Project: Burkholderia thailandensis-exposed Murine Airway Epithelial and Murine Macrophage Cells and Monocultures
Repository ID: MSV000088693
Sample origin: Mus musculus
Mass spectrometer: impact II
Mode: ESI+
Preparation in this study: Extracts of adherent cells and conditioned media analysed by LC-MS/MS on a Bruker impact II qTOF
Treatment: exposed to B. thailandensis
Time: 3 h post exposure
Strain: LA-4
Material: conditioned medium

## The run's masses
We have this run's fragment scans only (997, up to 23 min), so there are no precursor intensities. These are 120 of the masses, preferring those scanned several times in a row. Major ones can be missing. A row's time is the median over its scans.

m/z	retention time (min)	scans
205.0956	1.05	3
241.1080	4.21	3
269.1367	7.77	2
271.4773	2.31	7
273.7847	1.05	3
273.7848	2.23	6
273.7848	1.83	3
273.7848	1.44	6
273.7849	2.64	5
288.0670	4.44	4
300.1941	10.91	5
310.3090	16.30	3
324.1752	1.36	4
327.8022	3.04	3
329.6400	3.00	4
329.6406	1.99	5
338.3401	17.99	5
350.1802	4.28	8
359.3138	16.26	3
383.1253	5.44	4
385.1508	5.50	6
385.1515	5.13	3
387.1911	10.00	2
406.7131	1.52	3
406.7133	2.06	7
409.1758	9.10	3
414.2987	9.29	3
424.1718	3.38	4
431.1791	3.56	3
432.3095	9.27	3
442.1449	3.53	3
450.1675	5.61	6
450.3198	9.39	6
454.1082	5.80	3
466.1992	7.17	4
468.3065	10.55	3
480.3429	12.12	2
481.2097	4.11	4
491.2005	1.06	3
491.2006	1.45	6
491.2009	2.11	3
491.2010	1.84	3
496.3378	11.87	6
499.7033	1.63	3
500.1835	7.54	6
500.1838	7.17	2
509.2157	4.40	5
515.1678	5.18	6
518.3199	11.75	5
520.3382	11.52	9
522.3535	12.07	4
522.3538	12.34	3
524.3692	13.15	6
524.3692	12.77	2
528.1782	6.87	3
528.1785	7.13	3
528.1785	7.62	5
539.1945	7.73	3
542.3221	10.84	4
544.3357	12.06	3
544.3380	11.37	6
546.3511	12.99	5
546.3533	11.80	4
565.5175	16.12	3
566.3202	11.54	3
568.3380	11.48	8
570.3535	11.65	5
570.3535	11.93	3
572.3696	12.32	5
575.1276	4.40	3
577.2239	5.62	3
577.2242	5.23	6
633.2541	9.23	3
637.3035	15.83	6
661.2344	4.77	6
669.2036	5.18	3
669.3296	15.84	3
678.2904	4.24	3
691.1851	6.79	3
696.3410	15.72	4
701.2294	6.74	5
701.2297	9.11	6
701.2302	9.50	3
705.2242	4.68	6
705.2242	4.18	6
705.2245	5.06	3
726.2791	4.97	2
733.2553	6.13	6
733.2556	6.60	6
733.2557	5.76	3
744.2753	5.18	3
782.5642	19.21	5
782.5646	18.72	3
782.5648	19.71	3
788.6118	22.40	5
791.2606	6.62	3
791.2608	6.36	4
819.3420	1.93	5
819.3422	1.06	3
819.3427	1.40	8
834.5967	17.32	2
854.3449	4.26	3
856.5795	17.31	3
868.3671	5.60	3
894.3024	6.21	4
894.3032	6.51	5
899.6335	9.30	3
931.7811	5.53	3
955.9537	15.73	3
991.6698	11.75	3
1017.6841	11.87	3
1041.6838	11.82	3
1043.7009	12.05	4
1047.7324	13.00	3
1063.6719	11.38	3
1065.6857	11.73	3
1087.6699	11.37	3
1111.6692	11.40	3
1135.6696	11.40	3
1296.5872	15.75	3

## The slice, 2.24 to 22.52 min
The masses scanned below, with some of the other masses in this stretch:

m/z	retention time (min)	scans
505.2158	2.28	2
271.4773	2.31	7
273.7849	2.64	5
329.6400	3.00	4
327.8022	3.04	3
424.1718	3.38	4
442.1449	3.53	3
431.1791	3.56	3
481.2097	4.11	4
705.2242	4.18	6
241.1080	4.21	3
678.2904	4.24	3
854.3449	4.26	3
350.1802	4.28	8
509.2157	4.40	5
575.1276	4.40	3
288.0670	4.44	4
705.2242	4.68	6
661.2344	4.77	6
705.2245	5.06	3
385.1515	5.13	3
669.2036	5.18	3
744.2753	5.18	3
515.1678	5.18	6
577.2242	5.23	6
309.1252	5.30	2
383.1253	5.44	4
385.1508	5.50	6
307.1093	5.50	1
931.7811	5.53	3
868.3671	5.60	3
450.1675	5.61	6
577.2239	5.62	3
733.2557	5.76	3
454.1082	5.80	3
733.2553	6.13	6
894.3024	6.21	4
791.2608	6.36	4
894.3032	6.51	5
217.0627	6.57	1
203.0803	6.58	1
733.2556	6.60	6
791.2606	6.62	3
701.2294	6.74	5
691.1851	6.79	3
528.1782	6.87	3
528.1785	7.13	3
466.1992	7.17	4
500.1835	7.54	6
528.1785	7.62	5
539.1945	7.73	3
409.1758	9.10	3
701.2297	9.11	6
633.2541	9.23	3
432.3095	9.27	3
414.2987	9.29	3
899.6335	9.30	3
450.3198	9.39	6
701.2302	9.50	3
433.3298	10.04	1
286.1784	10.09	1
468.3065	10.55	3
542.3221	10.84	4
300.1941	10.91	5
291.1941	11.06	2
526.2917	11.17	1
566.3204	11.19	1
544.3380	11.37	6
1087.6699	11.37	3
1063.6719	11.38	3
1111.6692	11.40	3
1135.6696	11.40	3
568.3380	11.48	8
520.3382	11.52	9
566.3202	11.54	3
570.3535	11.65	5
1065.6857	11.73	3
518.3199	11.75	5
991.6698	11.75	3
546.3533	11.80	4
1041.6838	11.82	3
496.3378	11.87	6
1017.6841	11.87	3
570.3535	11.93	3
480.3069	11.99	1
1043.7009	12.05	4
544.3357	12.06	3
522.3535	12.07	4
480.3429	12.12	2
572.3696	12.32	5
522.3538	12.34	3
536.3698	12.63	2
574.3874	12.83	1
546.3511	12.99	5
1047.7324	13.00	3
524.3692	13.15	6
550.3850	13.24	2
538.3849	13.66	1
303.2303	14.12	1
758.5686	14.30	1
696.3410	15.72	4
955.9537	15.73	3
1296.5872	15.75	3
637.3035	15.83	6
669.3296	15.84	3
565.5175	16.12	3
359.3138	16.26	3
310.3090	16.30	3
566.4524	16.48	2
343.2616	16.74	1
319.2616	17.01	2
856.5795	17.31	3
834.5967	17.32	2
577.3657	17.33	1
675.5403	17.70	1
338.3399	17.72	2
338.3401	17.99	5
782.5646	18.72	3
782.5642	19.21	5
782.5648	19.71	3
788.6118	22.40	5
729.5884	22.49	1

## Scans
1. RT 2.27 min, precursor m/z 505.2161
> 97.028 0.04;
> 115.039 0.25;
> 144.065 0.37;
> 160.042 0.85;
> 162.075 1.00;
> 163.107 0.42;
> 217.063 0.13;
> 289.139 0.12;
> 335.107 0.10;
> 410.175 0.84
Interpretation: Small ions: 163.107 C6H15N2O3+, 162.075 C6H12NO4+, 144.065 C6H10NO3+, 115.039 C5H7O3+. Formula candidates: C26H37N2O4S2+ 0.21. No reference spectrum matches.

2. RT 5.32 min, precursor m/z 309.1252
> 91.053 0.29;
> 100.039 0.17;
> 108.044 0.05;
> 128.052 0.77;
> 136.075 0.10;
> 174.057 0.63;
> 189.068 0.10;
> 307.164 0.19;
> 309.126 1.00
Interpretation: [M+H]+ of C15H20N2O3S; best candidate, uncertain: benzylpenilloic acid, CC1(C)SC(CNC(=O)Cc2ccccc2)NC1C(=O)O. Confidence 0.68. Class: Carboxylic acids and derivatives.
Chance of each structure for C15H20N2O3S [M+H]+: benzylpenilloic acid, CC1(C)SC(CNC(=O)Cc2ccccc2)NC1C(=O)O: 68%; CC(=O)N(CC1NC(C(=O)O)C(C)(C)S1)c1ccccc1: 4%; other: 28%
Peak formulas, by exact mass: 309.126: C15H21N2O3S+ precursor; 189.068: C7H13N2O2S+; 174.057: C7H12NO2S+; 136.075: C8H10NO+; 128.052: C6H10NS+; 108.044: C6H6NO+; 100.039: C4H6NO2+; 91.053: C7H7+

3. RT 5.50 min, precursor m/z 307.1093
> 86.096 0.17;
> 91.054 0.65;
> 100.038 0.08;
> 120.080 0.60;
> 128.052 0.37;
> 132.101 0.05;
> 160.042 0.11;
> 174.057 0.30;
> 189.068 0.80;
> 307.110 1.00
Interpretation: Formula candidates: C15H19N2O3S+ 0.62. The first would be C15H18N2O3S as [M+H]+. Under C15H19N2O3S+: assigned ions: 189.068 C7H13N2O2S+, 174.057 C7H12NO2S+, 160.042 C6H10NO2S+, 132.101 C6H14NO2+, 128.052 C6H10NS+, 120.080 C8H10N+, 100.038 C4H6NO2+, 91.054 C7H7+, 86.096 C5H12N+. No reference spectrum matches.

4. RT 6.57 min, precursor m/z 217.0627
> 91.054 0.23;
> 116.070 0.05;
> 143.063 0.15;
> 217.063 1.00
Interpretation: The ion is C8H13N2O3S+. Confidence 0.93.
Peak formulas, by exact mass: 217.063: C8H13N2O3S+ precursor; 143.063: C6H11N2S+; 116.070: C5H10NO2+; 91.054: C7H7+

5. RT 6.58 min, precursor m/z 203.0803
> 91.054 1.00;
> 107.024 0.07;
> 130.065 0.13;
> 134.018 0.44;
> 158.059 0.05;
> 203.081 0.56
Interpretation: The ion is C11H11N2O2+. Possibly formed in the source. Confidence 0.95.
Peak formulas, by exact mass: 203.081: C11H11N2O2+ precursor; 158.059: C10H8NO+; 130.065: C9H8N+; 107.024: C5H3N2O+; 91.054: C7H7+

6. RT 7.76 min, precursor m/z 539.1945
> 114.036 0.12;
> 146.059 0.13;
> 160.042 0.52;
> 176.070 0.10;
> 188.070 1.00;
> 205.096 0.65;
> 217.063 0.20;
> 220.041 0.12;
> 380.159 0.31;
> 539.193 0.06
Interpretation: Ion C27H31N4O6S+, likely [M+H]+ of C27H30N4O6S; structure open. Confidence 0.97. Class: Carboxylic acids and derivatives.
Chance of each structure for C27H30N4O6S [M+H]+: CC1(C)SC(C(NC(=O)Cc2ccccc2)C(=O)NC(Cc2c[nH]c3ccccc23)C(=O)O)NC1C(=O)O (in silico): 22%; other: 78%
Peak formulas, by exact mass: 539.193: C27H31N4O6S+ precursor; 220.041: C11H10NO2S+; 205.096: C11H13N2O2+; 188.070: C11H10NO2+; 176.070: C10H10NO2+; 160.042: C6H10NO2S+; 146.059: C9H8NO+; 114.036: C5H8NS+

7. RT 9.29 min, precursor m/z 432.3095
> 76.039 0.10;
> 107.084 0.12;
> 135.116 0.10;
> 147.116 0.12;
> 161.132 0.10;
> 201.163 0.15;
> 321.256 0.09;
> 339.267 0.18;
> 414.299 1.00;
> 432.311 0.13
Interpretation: The ion is C26H42NO4+. Confidence 1.00. Class: Steroids and steroid derivatives. Possibly formed in the source.
Peak formulas, by exact mass: 432.311: C26H42NO4+ precursor; 414.299: C26H40NO3+; 339.267: C24H35O+; 321.256: C24H33+; 201.163: C15H21+; 161.132: C12H17+; 147.116: C11H15+; 135.116: C10H15+; 107.084: C8H11+; 76.039: C2H6NO2+

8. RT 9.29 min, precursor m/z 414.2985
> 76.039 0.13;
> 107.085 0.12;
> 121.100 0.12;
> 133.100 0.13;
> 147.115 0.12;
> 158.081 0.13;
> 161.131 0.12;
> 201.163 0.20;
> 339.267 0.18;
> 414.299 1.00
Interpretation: The ion is C26H40NO3+. Confidence 1.00. Class: Steroids and steroid derivatives. Possibly formed in the source.
Peak formulas, by exact mass: 414.299: C26H40NO3+ precursor; 339.267: C24H35O+; 201.163: C15H21+; 161.131: C12H17+; 158.081: C7H12NO3+; 147.115: C11H15+; 133.100: C10H13+; 121.100: C9H13+; 107.085: C8H11+; 76.039: C2H6NO2+

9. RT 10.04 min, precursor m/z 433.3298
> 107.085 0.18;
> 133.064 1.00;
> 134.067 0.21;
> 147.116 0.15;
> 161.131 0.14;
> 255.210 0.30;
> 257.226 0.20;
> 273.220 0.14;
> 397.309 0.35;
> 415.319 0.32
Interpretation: The ion is C27H45O4+. Confidence 0.99.
Peak formulas, by exact mass: 415.319: C27H43O3+; 273.220: C19H29O+; 257.226: C19H29+; 255.210: C19H27+; 161.131: C12H17+; 147.116: C11H15+; 133.064: C9H9O+; 107.085: C8H11+

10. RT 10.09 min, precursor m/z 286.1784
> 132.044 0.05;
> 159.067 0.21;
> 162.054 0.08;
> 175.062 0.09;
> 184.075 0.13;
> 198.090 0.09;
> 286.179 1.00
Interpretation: Formula only (level 4): C18H23NO2, [M+H]+.
Peak formulas, by exact mass: 286.179: C18H24NO2+ precursor; 198.090: C13H12NO+; 184.075: C12H10NO+; 175.062: C10H9NO2+•; 162.054: C9H8NO2+; 159.067: C10H9NO+•; 132.044: C8H6NO+

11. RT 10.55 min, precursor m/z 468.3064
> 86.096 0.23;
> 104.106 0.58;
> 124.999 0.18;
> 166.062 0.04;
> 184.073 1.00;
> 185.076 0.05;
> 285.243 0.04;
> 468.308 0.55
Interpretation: Fragments are those of a lysophosphatidylcholine. Mass fits LPC 14:0, C22H46NO7P, as [M+H]+.
Peak formulas, by exact mass: 468.308: C22H47NO7P+ precursor; 184.073: C5H15NO4P+; 166.062: C5H13NO3P+; 124.999: C2H6O4P+; 104.106: C5H14NO+; 86.096: C5H12N+

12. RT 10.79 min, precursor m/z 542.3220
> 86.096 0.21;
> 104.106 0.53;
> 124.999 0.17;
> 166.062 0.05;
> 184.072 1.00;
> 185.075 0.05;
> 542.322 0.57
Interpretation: LPC 20:5, C28H48NO7P, [M+H]+; lysophosphatidylcholine by its class-specific fragments.
Peak formulas, by exact mass: 542.322: C28H49NO7P+ precursor; 184.072: C5H15NO4P+; 166.062: C5H13NO3P+; 124.999: C2H6O4P+; 104.106: C5H14NO+; 86.096: C5H12N+

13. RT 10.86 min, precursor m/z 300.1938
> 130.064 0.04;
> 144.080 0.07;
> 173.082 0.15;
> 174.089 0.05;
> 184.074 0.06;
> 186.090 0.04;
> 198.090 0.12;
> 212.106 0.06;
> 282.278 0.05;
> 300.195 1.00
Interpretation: C19H25NO2, [M+H]+: CCCCCCC=CCc1c(C)c(O)c2ccccc2[n+]1[O-] or an isomer (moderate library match).
Peak formulas, by exact mass: 300.195: C19H26NO2+ precursor; 212.106: C14H14NO+; 198.090: C13H12NO+; 186.090: C12H12NO+; 173.082: C11H11NO+•; 144.080: C10H10N+; 130.064: C9H8N+

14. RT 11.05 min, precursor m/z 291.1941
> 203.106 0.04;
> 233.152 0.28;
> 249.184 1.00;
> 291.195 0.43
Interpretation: The ion is C18H27O3+. Confidence 1.00.
Peak formulas, by exact mass: 291.195: C18H27O3+ precursor; 249.184: C16H25O2+; 233.152: C15H21O2+; 203.106: C13H15O2+

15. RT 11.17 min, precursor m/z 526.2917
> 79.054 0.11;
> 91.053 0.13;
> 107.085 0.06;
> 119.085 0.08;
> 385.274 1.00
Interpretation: Lipid: LPE 22:6 (C27H44NO7P, [M+H]+).
Peak formulas, by exact mass: 119.085: C9H11+; 107.085: C8H11+; 91.053: C7H7+; 79.054: C6H7+

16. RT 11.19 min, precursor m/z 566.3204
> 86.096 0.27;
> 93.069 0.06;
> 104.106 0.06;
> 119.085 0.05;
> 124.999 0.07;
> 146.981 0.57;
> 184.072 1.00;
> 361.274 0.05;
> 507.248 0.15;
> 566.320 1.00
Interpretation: The ion is C28H50NNaO7P+. Confidence 1.00. Class: Glycerophospholipids.
Peak formulas, by exact mass: 566.320: C28H50NNaO7P+ precursor; 146.981: C2H5NaO4P+; 119.085: C9H11+; 104.106: C5H14NO+; 93.069: C7H9+; 86.096: C5H12N+

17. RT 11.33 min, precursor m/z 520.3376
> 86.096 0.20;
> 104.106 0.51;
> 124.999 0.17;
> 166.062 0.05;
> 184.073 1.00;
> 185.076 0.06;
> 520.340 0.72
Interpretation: Level 3: LPC 18:2 | C26H50NO7P | [M+H]+. Double-bond position and branching are not determined.
Peak formulas, by exact mass: 520.340: C26H51NO7P+ precursor; 184.073: C5H15NO4P+; 166.062: C5H13NO3P+; 124.999: C2H6O4P+; 104.106: C5H14NO+; 86.096: C5H12N+

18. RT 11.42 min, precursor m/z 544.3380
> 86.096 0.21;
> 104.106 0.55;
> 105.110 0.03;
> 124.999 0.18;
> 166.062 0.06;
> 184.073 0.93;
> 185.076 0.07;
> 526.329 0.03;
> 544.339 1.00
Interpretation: Lipid: LPC 20:4 (C28H50NO7P, [M+H]+).
Peak formulas, by exact mass: 544.339: C28H51NO7P+ precursor; 184.073: C5H15NO4P+; 166.062: C5H13NO3P+; 124.999: C2H6O4P+; 104.106: C5H14NO+; 86.096: C5H12N+

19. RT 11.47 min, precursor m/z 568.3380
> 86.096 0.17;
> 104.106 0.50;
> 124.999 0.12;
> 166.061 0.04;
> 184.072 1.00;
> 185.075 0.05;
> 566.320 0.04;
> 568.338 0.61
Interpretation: lysophosphatidylcholine; LPC 22:6; C30H50NO7P; [M+H]+.
Peak formulas, by exact mass: 568.338: C30H51NO7P+ precursor; 184.072: C5H15NO4P+; 124.999: C2H6O4P+; 104.106: C5H14NO+; 86.096: C5H12N+

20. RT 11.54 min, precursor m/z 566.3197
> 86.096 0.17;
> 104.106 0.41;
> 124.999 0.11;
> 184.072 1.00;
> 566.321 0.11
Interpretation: The ion is C28H50NNaO7P+. Confidence 0.98. Class: Glycerophospholipids.
Peak formulas, by exact mass: 566.321: C28H50NNaO7P+ precursor; 104.106: C5H14NO+; 86.096: C5H12N+

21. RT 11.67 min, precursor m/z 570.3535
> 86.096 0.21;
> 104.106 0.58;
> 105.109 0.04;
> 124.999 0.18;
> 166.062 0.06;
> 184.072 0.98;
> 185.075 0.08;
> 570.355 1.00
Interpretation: LPC 22:5, C30H52NO7P, [M+H]+; lysophosphatidylcholine by its class-specific fragments.
Peak formulas, by exact mass: 570.355: C30H53NO7P+ precursor; 184.072: C5H15NO4P+; 166.062: C5H13NO3P+; 124.999: C2H6O4P+; 104.106: C5H14NO+; 86.096: C5H12N+

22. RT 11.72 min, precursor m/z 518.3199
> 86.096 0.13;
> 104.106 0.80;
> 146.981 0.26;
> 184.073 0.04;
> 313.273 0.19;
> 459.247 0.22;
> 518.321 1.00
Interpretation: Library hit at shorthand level: LPC 16:0 | C24H50NO7P | [M+Na]+. The spectrum gives chain length, not branching or attachment site.
Peak formulas, by exact mass: 518.321: C24H50NNaO7P+ precursor; 313.273: C22H35N+•; 146.981: C2H5NaO4P+; 104.106: C5H14NO+; 86.096: C5H12N+

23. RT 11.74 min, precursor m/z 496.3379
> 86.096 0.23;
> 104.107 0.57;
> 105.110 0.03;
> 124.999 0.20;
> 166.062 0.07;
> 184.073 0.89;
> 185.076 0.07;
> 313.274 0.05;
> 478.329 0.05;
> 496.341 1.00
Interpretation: lysophosphatidylcholine; LPC 16:0; C24H50NO7P; [M+H]+. Branching and the place of the chain on the backbone are not determined.
Peak formulas, by exact mass: 496.341: C24H51NO7P+ precursor; 184.073: C5H15NO4P+; 166.062: C5H13NO3P+; 124.999: C2H6O4P+; 104.107: C5H14NO+; 86.096: C5H12N+

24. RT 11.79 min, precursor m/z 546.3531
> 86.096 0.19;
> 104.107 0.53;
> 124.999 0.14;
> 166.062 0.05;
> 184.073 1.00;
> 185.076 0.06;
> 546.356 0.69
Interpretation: Level 3: LPC 20:3 | C28H52NO7P | [M+H]+.
Peak formulas, by exact mass: 546.356: C28H53NO7P+ precursor; 184.073: C5H15NO4P+; 166.062: C5H13NO3P+; 124.999: C2H6O4P+; 104.107: C5H14NO+; 86.096: C5H12N+

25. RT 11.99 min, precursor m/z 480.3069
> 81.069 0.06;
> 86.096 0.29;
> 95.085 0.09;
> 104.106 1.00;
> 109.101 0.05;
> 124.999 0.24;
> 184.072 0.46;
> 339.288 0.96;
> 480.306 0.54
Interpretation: The ion is C23H47NO7P+. Confidence 1.00. Class: Glycerophospholipids.
Peak formulas, by exact mass: 480.306: C23H47NO7P+ precursor; 339.288: C21H39O3+; 184.072: C5H15NO4P+; 124.999: C2H6O4P+; 109.101: C8H13+; 104.106: C5H14NO+; 95.085: C7H11+; 86.096: C5H12N+; 81.069: C6H9+

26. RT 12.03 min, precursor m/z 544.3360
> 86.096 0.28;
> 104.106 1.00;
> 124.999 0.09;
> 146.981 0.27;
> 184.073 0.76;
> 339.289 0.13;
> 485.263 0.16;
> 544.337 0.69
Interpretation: [M+Na]+ of LPC 18:1, C26H52NO7P. Another ion of the same compound would help confirm this. Confidence 0.91.
Peak formulas, by exact mass: 544.337: C26H52NNaO7P+ precursor; 339.289: C21H39O3+; 146.981: C2H5NaO4P+; 104.106: C5H14NO+; 86.096: C5H12N+

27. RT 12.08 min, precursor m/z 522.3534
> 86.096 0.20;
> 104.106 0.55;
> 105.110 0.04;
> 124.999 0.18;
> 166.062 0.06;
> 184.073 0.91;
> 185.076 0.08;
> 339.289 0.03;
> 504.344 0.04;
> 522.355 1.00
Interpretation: Appears at about the same time as scan 26, and together they fit one molecule, C26H52NO7P, as [M+Na]+ there and [M+H]+ here. LPC 18:1, C26H52NO7P, [M+H]+; lysophosphatidylcholine by its class-specific fragments.
Peak formulas, by exact mass: 522.355: C26H53NO7P+ precursor; 504.344: C26H51NO6P+; 184.073: C5H15NO4P+; 166.062: C5H13NO3P+; 124.999: C2H6O4P+; 104.106: C5H14NO+; 86.096: C5H12N+

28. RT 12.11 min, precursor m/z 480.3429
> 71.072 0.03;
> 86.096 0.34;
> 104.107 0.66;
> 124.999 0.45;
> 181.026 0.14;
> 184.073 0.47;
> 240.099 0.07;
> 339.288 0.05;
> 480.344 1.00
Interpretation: Ion C24H51NO6P+, likely [M+H]+ of C24H50NO6P; structure open. Confidence 0.98.
Peak formulas, by exact mass: 480.344: C24H51NO6P+ precursor; 339.288: C21H39O3+; 184.073: C5H15NO4P+; 181.026: C5H10O5P+; 124.999: C2H6O4P+; 104.107: C5H14NO+; 86.096: C5H12N+

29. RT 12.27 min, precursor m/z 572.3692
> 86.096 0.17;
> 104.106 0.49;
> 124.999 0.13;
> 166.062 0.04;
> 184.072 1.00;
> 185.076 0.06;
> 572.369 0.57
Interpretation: Level 3: LPC 22:4 | C30H54NO7P | [M+H]+.
Peak formulas, by exact mass: 572.369: C30H55NO7P+ precursor; 184.072: C5H15NO4P+; 166.062: C5H13NO3P+; 124.999: C2H6O4P+; 104.106: C5H14NO+; 86.096: C5H12N+

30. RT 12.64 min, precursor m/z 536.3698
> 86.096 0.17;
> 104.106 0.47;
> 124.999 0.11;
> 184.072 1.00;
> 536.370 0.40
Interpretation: Lipid: LPC 19:1 (C27H54NO7P, [M+H]+). Double-bond position and branching are not determined.
Peak formulas, by exact mass: 536.370: C27H55NO7P+ precursor; 184.072: C5H15NO4P+; 124.999: C2H6O4P+; 104.106: C5H14NO+; 86.096: C5H12N+

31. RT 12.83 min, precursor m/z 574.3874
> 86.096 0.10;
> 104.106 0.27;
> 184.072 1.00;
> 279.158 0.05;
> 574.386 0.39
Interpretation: The ion is C30H57NO7P+. Confidence 0.98.
Peak formulas, by exact mass: 574.386: C30H57NO7P+ precursor; 279.158: C16H23O4+; 184.072: C5H15NO4P+; 104.106: C5H14NO+; 86.096: C5H12N+

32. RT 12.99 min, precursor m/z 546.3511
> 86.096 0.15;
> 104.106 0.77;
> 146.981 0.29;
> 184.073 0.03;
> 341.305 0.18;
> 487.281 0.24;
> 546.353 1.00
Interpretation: C26H54NO7P, seen as [M+Na]+: LPC 18:0.
Peak formulas, by exact mass: 546.353: C26H54NNaO7P+ precursor; 341.305: C24H39N+•; 146.981: C2H5NaO4P+; 104.106: C5H14NO+; 86.096: C5H12N+

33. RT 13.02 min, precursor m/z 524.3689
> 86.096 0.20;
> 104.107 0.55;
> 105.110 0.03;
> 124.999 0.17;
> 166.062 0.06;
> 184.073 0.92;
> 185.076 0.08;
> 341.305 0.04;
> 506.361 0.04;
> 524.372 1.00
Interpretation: Lipid: LPC 18:0 (C26H54NO7P, [M+H]+).
Peak formulas, by exact mass: 524.372: C26H55NO7P+ precursor; 184.073: C5H15NO4P+; 166.062: C5H13NO3P+; 124.999: C2H6O4P+; 104.107: C5H14NO+; 86.096: C5H12N+

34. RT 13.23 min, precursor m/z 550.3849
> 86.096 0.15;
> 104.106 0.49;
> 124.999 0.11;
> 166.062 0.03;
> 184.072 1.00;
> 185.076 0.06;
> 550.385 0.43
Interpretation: lysophosphatidylcholine; LPC 20:1; C28H56NO7P; [M+H]+.
Peak formulas, by exact mass: 550.385: C28H57NO7P+ precursor; 184.072: C5H15NO4P+; 124.999: C2H6O4P+; 104.106: C5H14NO+; 86.096: C5H12N+

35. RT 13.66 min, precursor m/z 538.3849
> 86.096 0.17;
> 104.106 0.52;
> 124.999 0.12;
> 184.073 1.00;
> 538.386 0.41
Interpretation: Fragments are those of a lysophosphatidylcholine. Mass fits LPC 19:0, C27H56NO7P, as [M+H]+.
Peak formulas, by exact mass: 538.386: C27H57NO7P+ precursor; 184.073: C5H15NO4P+; 124.999: C2H6O4P+; 104.106: C5H14NO+; 86.096: C5H12N+

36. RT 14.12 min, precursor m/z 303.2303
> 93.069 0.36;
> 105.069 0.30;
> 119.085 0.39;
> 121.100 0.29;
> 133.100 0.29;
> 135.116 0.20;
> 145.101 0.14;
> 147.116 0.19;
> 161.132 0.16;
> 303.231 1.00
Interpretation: The ion is C20H31O2+. Confidence 1.00.
Peak formulas, by exact mass: 303.231: C20H31O2+ precursor; 161.132: C12H17+; 147.116: C11H15+; 145.101: C11H13+; 135.116: C10H15+; 133.100: C10H13+; 121.100: C9H13+; 119.085: C9H11+; 105.069: C8H9+; 93.069: C7H9+

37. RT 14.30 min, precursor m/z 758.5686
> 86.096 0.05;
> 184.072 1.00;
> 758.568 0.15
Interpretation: Probably PC 34:2, C42H80NO8P, as [M+H]+. Confidence 0.88.
Peak formulas, by exact mass: 758.568: C42H81NO8P+ precursor; 184.072: C5H15NO4P+; 86.096: C5H12N+

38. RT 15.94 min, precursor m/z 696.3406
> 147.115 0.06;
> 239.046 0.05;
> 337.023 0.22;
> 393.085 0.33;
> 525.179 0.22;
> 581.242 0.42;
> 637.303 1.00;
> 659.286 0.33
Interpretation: Formula candidates: C44H46N3O5+ 0.10. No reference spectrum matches.

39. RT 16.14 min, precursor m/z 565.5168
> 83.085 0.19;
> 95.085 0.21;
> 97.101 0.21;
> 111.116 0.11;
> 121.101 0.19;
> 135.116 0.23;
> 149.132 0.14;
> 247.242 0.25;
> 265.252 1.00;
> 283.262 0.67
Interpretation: The ion is C36H69O4+. Confidence 1.00.
Peak formulas, by exact mass: 283.262: C18H35O2+; 265.252: C18H33O+; 149.132: C11H17+; 135.116: C10H15+; 121.101: C9H13+; 111.116: C8H15+; 97.101: C7H13+; 95.085: C7H11+; 83.085: C6H11+

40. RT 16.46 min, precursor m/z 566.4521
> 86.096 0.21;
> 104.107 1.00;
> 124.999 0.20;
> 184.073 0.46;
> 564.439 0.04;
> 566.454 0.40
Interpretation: Ion C30H65NO6P+, likely [M+H]+ of C30H64NO6P; structure open. Confidence 0.93.
Peak formulas, by exact mass: 566.454: C30H65NO6P+ precursor; 184.073: C5H15NO4P+; 124.999: C2H6O4P+; 104.107: C5H14NO+; 86.096: C5H12N+

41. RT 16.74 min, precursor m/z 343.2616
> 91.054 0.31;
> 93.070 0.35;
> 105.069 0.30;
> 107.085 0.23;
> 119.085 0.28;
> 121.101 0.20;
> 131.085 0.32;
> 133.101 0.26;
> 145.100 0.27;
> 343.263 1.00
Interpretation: The ion is C23H35O2+. Confidence 1.00.
Peak formulas, by exact mass: 343.263: C23H35O2+ precursor; 145.100: C11H13+; 133.101: C10H13+; 131.085: C10H11+; 121.101: C9H13+; 119.085: C9H11+; 107.085: C8H11+; 105.069: C8H9+; 93.070: C7H9+; 91.054: C7H7+

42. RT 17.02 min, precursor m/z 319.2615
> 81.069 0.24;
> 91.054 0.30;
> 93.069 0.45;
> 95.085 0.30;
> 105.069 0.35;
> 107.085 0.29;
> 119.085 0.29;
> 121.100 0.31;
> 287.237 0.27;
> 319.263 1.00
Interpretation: The ion is C21H35O2+. Confidence 1.00.
Peak formulas, by exact mass: 319.263: C21H35O2+ precursor; 121.100: C9H13+; 119.085: C9H11+; 107.085: C8H11+; 105.069: C8H9+; 95.085: C7H11+; 93.069: C7H9+; 91.054: C7H7+; 81.069: C6H9+

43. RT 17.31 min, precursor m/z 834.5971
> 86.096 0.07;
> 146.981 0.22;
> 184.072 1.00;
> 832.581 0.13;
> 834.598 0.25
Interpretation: [M+H]+ of PC 40:6, C48H84NO8P. Confidence 0.95.
Peak formulas, by exact mass: 834.598: C48H85NO8P+ precursor; 184.072: C5H15NO4P+; 86.096: C5H12N+

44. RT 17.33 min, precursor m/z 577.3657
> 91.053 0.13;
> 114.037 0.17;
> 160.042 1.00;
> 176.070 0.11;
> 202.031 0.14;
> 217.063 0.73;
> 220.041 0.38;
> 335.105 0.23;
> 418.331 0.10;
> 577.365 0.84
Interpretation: Ion C32H53N2O5S+, likely [M+H]+ of C32H52N2O5S; structure open. Confidence 0.93.
Chance of each structure for C32H52N2O5S [M+H]+: CCCCCCCCCCCCCCCCOC(=O)C(NC(=O)Cc1ccccc1)C1NC(C(=O)O)C(C)(C)S1 (in silico): 22%; other: 78%
Peak formulas, by exact mass: 577.365: C32H53N2O5S+ precursor; 418.331: C23H48NO3S+; 335.105: C16H19N2O4S+; 220.041: C11H10NO2S+; 202.031: C11H8NOS+; 176.070: C10H10NO2+; 160.042: C6H10NO2S+; 114.037: C5H8NS+; 91.053: C7H7+

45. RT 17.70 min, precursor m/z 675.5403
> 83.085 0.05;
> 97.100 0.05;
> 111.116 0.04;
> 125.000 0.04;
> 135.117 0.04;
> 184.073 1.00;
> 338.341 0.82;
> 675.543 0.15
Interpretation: Fragments are those of a sphingomyelin. Mass fits SM 32:1;O2, C37H75N2O6P, as [M+H]+.
Peak formulas, by exact mass: 675.543: C37H76N2O6P+ precursor; 184.073: C5H15NO4P+; 111.116: C8H15+; 97.100: C7H13+; 83.085: C6H11+

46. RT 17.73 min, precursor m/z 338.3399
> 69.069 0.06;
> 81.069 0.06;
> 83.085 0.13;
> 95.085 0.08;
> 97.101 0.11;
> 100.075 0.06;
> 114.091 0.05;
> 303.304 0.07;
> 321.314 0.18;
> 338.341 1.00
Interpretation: The ion is C22H44NO+. Confidence 1.00. Class: Fatty Acyls.
Peak formulas, by exact mass: 338.341: C22H44NO+ precursor; 321.314: C22H41O+; 303.304: C22H39+; 114.091: C6H12NO+; 100.075: C5H10NO+; 97.101: C7H13+; 95.085: C7H11+; 83.085: C6H11+; 81.069: C6H9+; 69.069: C5H9+

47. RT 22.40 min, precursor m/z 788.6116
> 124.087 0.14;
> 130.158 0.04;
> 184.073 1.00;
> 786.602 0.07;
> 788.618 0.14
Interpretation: Ion C44H87NO8P+, likely [M+H]+ of C44H86NO8P; structure open. Confidence 0.92.
Peak formulas, by exact mass: 788.618: C44H87NO8P+ precursor; 184.073: C5H15NO4P+; 130.158: C8H20N+

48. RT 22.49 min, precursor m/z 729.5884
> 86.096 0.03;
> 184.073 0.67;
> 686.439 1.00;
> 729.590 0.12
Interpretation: Tentative composition C41H82N2O6P+. Some main peaks are unassigned, so the spectrum may be mixed.

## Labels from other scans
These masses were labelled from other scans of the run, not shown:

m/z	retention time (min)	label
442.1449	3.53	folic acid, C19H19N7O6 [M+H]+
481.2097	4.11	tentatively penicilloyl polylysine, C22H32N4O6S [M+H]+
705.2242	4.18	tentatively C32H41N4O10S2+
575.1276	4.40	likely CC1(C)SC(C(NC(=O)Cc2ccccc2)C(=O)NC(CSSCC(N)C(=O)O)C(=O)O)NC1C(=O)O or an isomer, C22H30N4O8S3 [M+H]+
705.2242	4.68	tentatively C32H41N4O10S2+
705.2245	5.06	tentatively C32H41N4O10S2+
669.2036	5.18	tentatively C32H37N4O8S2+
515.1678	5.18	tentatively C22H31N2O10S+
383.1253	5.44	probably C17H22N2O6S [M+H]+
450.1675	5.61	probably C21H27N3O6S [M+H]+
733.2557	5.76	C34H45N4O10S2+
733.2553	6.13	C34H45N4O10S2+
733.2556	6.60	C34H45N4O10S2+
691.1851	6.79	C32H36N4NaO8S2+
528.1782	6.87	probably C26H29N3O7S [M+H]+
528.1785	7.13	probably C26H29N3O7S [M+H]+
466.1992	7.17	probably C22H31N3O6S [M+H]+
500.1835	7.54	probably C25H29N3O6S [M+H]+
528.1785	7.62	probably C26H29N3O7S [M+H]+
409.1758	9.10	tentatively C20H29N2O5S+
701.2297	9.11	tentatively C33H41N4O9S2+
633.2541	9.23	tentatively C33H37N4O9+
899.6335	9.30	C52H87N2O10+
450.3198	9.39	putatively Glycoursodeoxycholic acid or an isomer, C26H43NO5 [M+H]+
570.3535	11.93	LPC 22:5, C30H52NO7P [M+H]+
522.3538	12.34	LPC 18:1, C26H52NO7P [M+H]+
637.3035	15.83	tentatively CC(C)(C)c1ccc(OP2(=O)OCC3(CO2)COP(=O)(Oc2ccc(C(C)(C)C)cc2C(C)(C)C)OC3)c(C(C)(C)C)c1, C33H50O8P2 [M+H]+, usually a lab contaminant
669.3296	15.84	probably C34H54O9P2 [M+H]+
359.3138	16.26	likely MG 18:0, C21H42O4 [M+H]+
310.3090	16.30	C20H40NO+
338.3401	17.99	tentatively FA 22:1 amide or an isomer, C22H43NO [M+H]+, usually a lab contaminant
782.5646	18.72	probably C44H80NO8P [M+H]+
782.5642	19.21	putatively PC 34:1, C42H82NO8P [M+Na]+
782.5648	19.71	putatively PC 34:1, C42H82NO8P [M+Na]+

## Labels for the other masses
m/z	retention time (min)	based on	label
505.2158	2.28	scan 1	unknown
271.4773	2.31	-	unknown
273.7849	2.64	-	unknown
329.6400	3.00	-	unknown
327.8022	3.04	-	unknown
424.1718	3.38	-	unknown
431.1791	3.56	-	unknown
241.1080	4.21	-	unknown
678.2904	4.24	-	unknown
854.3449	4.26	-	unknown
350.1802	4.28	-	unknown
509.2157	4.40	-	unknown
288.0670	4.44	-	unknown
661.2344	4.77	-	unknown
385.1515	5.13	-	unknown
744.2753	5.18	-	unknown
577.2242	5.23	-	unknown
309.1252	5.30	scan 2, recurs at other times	tentatively benzylpenilloic acid, C15H20N2O3S [M+H]+ (perhaps background, or a peak's tail)
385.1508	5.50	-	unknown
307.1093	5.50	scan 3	unknown
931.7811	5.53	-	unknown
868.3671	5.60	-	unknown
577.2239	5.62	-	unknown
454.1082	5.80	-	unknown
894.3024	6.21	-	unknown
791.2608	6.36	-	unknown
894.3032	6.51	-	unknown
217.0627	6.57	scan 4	C8H13N2O3S+
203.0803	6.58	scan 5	C11H11N2O2+
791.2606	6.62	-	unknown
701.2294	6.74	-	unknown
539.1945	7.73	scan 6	probably C27H30N4O6S [M+H]+
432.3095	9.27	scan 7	C26H42NO4+
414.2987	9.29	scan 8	C26H40NO3+
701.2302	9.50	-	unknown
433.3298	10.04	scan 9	C27H45O4+
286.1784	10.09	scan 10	probably C18H23NO2 [M+H]+
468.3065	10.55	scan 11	LPC 14:0, C22H46NO7P [M+H]+
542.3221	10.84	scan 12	LPC 20:5, C28H48NO7P [M+H]+
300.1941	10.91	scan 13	tentatively CCCCCCC=CCc1c(C)c(O)c2ccccc2[n+]1[O-] or an isomer, C19H25NO2 [M+H]+
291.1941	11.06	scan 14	C18H27O3+
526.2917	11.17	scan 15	LPE 22:6, C27H44NO7P [M+H]+
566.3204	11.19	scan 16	C28H50NNaO7P+
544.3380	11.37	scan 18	LPC 20:4, C28H50NO7P [M+H]+
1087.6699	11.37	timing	probably [2M+H]+ of the molecule that gives 544.3380 (LPC 20:4)
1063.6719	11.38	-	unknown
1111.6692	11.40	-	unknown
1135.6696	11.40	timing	probably [2M+H]+ of the molecule that gives 568.3380 (LPC 22:6)
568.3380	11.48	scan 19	LPC 22:6, C30H50NO7P [M+H]+
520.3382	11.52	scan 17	LPC 18:2, C26H50NO7P [M+H]+
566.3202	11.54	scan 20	C28H50NNaO7P+
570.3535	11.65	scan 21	LPC 22:5, C30H52NO7P [M+H]+
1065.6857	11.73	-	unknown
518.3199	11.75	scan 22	putatively LPC 16:0, C24H50NO7P [M+Na]+
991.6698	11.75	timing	probably [2M+H]+ of the molecule that gives 518.3199 (putatively LPC 16:0)
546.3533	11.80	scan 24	LPC 20:3, C28H52NO7P [M+H]+
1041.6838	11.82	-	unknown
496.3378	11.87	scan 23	LPC 16:0, C24H50NO7P [M+H]+
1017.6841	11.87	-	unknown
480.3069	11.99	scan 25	C23H47NO7P+
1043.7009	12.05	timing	probably [2M+H]+ of the molecule that gives 522.3535 (LPC 18:1)
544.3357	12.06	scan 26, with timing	probably [M+Na]+ of the molecule that gives 522.3535 (LPC 18:1)
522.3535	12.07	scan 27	LPC 18:1, C26H52NO7P [M+H]+
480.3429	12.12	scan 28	probably C24H50NO6P [M+H]+
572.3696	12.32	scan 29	LPC 22:4, C30H54NO7P [M+H]+
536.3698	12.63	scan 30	LPC 19:1, C27H54NO7P [M+H]+
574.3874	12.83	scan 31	C30H57NO7P+
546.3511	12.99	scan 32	putatively LPC 18:0, C26H54NO7P [M+Na]+
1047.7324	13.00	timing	probably [2M+H]+ of the molecule that gives 546.3511 (putatively LPC 18:0)
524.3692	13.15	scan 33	LPC 18:0, C26H54NO7P [M+H]+
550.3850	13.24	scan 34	LPC 20:1, C28H56NO7P [M+H]+
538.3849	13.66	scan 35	LPC 19:0, C27H56NO7P [M+H]+
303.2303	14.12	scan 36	C20H31O2+
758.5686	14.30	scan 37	likely PC 34:2, C42H80NO8P [M+H]+
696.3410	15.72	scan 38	unknown
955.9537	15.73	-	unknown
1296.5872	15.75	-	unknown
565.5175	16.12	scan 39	C36H69O4+
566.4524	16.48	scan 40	probably C30H64NO6P [M+H]+
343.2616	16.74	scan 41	C23H35O2+
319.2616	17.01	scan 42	C21H35O2+
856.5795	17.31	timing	probably [M+Na]+ of the molecule that gives 834.5967 (PC 40:6)
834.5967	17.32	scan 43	PC 40:6, C48H84NO8P [M+H]+
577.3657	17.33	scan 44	probably C32H52N2O5S [M+H]+
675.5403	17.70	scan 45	SM 32:1;O2, C37H75N2O6P [M+H]+
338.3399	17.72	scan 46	C22H44NO+
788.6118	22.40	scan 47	probably C44H86NO8P [M+H]+
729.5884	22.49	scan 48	tentatively C41H82N2O6P+ (the spectrum may be mixed)

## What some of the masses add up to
- At 11.37 min, 2 masses probably come from one molecule, LPC 20:4 (C28H50NO7P): 544.3380 [M+H]+ and 1087.6699 [2M+H]+.
- At 11.48 min, 2 masses probably come from one molecule, LPC 22:6 (C30H50NO7P): 568.3380 [M+H]+ and 1135.6696 [2M+H]+.
- At 11.75 min, 2 masses probably come from one molecule, putatively LPC 16:0 (C24H50NO7P): 518.3199 [M+Na]+ and 991.6698 [2M+H]+.
- At 12.07 min, 3 masses probably come from one molecule, LPC 18:1 (C26H52NO7P): 522.3535 [M+H]+, 544.3357 [M+Na]+ and 1043.7009 [2M+H]+.
- At 12.99 min, 2 masses probably come from one molecule, putatively LPC 18:0 (C26H54NO7P): 546.3511 [M+Na]+ and 1047.7324 [2M+H]+.
- At 17.32 min, 2 masses probably come from one molecule, PC 40:6 (C48H84NO8P): 834.5967 [M+H]+ and 856.5795 [M+Na]+.